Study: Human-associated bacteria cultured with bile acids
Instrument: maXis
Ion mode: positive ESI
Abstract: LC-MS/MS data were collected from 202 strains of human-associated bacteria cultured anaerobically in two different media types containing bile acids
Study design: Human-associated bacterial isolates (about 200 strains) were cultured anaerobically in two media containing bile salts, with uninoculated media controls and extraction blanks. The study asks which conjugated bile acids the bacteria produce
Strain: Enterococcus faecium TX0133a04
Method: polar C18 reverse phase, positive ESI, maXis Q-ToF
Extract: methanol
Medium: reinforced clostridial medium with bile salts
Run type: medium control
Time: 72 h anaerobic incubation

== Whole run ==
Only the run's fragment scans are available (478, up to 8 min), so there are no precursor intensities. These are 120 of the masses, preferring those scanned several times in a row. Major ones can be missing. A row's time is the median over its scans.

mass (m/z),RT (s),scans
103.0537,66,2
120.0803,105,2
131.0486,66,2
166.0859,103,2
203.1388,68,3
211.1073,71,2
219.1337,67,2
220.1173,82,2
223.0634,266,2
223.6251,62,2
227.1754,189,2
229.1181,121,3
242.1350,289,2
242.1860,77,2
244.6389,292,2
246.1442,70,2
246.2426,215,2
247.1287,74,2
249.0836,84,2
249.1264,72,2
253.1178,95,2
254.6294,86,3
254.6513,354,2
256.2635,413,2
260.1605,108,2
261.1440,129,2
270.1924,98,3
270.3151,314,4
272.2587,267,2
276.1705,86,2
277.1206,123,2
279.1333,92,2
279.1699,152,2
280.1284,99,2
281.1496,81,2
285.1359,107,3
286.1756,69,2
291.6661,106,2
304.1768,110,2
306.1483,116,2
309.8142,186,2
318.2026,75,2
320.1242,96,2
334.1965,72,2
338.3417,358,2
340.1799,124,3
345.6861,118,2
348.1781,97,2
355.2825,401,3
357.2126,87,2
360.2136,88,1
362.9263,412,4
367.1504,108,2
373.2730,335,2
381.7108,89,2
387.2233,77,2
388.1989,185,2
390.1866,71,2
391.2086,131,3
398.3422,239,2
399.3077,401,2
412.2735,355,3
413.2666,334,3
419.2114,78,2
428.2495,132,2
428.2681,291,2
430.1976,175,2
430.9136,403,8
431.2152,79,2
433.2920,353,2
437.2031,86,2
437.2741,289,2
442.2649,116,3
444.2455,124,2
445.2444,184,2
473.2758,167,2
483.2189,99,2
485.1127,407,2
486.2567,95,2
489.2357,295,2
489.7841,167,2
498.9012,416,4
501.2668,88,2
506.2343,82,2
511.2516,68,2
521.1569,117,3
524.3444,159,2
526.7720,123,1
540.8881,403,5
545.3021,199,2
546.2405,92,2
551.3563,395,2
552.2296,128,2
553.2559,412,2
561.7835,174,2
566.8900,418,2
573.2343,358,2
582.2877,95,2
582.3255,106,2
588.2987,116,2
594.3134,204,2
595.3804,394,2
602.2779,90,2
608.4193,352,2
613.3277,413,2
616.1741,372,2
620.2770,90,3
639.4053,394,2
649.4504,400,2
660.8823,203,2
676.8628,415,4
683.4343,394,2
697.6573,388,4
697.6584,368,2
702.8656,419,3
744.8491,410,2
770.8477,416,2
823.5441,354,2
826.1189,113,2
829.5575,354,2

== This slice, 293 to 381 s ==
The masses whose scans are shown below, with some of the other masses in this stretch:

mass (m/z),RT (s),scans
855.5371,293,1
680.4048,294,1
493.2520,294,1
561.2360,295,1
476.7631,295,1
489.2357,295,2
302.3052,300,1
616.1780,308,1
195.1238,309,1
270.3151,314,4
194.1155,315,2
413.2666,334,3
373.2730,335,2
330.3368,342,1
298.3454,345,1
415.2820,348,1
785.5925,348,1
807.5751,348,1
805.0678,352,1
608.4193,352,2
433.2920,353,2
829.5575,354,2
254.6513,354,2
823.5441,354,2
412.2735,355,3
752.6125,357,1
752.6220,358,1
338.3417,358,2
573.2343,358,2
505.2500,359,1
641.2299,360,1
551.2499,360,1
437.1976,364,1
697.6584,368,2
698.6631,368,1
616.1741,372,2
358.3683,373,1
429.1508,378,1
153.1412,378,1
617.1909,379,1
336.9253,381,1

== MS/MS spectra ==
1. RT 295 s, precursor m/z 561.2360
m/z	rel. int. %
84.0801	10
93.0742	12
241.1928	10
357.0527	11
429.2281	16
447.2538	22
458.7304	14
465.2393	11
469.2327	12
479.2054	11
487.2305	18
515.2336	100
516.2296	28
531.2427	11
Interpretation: Ion formula probably C29H37O11+. A better scan would help confirm this.

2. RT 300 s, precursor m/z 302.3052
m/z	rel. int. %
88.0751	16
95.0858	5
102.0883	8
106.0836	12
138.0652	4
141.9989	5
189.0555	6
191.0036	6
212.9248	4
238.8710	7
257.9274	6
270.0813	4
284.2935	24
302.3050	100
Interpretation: The ion is C18H40NO2+.

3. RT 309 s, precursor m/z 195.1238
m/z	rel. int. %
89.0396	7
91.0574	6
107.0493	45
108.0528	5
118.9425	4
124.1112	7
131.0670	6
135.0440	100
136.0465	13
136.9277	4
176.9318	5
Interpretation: By mass alone: 124.1112 C8H14N+. Formula: undetermined. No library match.

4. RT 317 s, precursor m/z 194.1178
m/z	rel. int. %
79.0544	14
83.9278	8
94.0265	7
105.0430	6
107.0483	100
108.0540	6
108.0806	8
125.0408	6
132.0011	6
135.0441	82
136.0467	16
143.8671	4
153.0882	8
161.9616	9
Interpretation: Ion formula probably C11H16NO2+. A better scan would help confirm this. Confidence 0.90.
Peaks: 79.0544 C6H7+; 107.0483 C7H7O+ loss of C4H9NO; 108.0806 C7H10N+ loss of C4H6O2; 135.0441 C8H7O2+ loss of C3H9N

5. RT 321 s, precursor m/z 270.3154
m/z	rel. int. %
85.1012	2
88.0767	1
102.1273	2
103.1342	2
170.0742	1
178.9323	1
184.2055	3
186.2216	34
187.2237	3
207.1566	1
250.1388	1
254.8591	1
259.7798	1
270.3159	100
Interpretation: The ion is C18H40N+. A better scan would help confirm this. Confidence 0.97.
Peaks: 85.1012 C6H13+; 102.1273 C6H16N+; 184.2055 C12H26N+ loss of C6H14; 186.2216 C12H28N+ loss of C6H12; 270.3159 C18H40N+ (precursor)

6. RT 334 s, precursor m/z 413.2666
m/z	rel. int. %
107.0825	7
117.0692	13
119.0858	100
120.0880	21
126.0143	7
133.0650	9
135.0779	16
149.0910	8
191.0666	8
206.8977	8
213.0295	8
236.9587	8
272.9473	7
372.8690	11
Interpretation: Tentatively 7alpha-hydroxy-3-oxo-5beta-cholan-24-oate, CC(CCC(=O)O)C1CCC2C3C(O)CC4CC(=O)CCC4(C)C3CCC12C or a related isomer (C24H38O4, [M+Na]+). A better scan would help confirm this. Confidence 0.53.
Candidates for C24H38O4 [M+Na]+, with the chance of each: 7alpha-hydroxy-3-oxo-5beta-cholan-24-oate, CC(CCC(=O)O)C1CCC2C3C(O)CC4CC(=O)CCC4(C)C3CCC12C 19%; CC(CCC(=O)O)C1CCC2C3CC(=O)C4CC(O)CCC4(C)C3CCC12C 12%; Apocholic acid, CC(CCC(=O)O)C1CCC2=C3CCC4CC(O)CCC4(C)C3CC(O)C21C 10%; 3beta-Hydroxy-11-oxo-5beta-cholan-24-oic Acid, CC(CCC(=O)O)C1CCC2C3CCC4CC(O)CCC4(C)C3C(=O)CC12C 5%; not listed 54%
Peaks: 117.0692 C9H9+; 119.0858 C9H11+; 133.0650 C9H9O+; 135.0779 C7H12NaO+

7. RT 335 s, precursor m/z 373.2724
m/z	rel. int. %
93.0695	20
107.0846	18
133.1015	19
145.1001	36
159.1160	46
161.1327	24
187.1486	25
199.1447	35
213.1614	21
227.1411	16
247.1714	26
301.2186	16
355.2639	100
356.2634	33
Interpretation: Ion formula probably C24H37O3+. Confidence 0.84. Likely class: Steroids and steroid derivatives.
Peaks: 93.0695 C7H9+; 107.0846 C8H11+; 133.1015 C10H13+; 159.1160 C12H15+; 161.1327 C12H17+; 187.1486 C14H19+; 355.2639 C24H35O2+ loss of H2O

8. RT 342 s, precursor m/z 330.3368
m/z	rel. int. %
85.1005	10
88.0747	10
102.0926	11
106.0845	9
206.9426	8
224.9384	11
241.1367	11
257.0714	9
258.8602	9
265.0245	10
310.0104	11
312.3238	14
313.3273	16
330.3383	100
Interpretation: Ion formula probably C20H44NO2+.

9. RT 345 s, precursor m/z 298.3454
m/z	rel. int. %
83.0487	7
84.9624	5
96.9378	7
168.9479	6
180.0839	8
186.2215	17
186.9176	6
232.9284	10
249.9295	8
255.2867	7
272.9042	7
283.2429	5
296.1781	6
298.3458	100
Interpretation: The ion is C20H44N+. A better scan would help confirm this.

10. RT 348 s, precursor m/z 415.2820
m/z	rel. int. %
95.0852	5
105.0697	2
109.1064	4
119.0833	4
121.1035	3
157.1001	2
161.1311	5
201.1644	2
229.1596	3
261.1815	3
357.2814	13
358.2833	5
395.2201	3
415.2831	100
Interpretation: The ion is C24H40NaO4+.

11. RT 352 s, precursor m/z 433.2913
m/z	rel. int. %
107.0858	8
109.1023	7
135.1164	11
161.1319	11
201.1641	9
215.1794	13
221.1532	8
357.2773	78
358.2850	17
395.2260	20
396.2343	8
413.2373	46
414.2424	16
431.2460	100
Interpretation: The ion is C24H42NaO5+. Another ion of the same compound would help confirm this. Some main peaks are unassigned, so the spectrum may be mixed.

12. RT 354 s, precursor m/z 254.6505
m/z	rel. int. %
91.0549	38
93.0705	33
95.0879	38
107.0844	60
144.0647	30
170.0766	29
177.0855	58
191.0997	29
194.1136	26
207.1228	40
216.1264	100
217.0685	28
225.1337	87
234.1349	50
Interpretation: Formula: undetermined. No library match.

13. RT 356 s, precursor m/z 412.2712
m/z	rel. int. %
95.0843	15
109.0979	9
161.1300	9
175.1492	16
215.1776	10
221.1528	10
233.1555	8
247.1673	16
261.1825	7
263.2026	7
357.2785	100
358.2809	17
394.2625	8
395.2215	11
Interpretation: Ion formula probably C22H38NO6+. A better scan would help confirm this. Some main peaks are unassigned, so the spectrum may be mixed.

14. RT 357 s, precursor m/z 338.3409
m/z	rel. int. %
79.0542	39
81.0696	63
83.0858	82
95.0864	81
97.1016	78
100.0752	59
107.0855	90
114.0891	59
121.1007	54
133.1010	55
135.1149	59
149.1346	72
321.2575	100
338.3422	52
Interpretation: Ion formula probably C22H44NO+.

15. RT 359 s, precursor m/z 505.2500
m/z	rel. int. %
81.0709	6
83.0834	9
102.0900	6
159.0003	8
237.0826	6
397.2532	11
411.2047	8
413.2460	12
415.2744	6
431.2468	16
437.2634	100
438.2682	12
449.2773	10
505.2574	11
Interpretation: Ion formula probably C25H37N4O5S+. A better scan would help confirm this. Some main peaks are unassigned, so the spectrum may be mixed.

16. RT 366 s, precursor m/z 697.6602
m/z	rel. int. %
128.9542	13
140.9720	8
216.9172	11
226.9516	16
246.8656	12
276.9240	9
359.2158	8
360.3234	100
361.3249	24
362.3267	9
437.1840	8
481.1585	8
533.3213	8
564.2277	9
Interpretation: Ion formula probably C44H86N2NaO2+. A better scan would help confirm this. Confidence 0.64.
Peaks: 360.3234 C22H43NNaO+

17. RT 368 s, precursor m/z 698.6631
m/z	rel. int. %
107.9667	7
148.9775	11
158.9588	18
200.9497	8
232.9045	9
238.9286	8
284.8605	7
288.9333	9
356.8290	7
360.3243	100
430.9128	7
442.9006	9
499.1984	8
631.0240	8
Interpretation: Likely inorganic or metal-containing ion. Confidence 0.65.

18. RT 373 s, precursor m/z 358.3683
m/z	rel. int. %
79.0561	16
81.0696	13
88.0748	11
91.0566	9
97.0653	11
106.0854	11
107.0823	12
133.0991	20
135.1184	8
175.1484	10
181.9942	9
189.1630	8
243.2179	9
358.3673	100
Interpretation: Ion formula probably C22H48NO2+. A better scan would help confirm this.

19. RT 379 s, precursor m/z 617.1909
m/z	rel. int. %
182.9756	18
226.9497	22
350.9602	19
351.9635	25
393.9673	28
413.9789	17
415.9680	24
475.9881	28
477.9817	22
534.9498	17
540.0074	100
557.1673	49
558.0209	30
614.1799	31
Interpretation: Losses from the precursor: C2H4O2 to 557.1673. Formula: undetermined. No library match.

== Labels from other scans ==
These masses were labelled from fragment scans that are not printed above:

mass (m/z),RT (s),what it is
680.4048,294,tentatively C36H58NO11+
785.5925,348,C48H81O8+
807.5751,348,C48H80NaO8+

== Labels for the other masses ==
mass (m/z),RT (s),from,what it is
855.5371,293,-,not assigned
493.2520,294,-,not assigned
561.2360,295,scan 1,tentatively C29H37O11+
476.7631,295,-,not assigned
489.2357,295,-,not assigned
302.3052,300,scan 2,probably C18H40NO2+
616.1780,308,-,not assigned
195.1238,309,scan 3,not assigned
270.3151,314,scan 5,probably C18H40N+
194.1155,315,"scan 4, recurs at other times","tentatively C11H16NO2+ (perhaps background, or a peak's tail)"
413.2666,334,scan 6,"tentatively 7alpha-hydroxy-3-oxo-5beta-cholan-24-oate or an isomer, C24H38O4 [M+Na]+"
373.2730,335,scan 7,tentatively C24H37O3+
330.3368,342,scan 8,tentatively C20H44NO2+
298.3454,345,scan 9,probably C20H44N+
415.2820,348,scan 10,probably C24H40NaO4+
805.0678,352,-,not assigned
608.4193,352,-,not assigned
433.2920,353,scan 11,probably C24H42NaO5+ (the spectrum may be mixed)
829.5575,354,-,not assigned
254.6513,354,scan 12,not assigned
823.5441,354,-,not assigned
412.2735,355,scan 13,tentatively C22H38NO6+ (the spectrum may be mixed)
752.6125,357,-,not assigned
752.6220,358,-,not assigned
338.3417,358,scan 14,tentatively C22H44NO+
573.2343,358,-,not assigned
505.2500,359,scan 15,tentatively C25H37N4O5S+ (the spectrum may be mixed)
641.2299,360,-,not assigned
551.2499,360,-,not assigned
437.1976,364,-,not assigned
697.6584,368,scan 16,tentatively C44H86N2NaO2+
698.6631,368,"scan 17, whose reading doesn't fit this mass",not assigned
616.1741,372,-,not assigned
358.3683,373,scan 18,tentatively C22H48NO2+
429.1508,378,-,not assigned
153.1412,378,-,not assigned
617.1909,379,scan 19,not assigned
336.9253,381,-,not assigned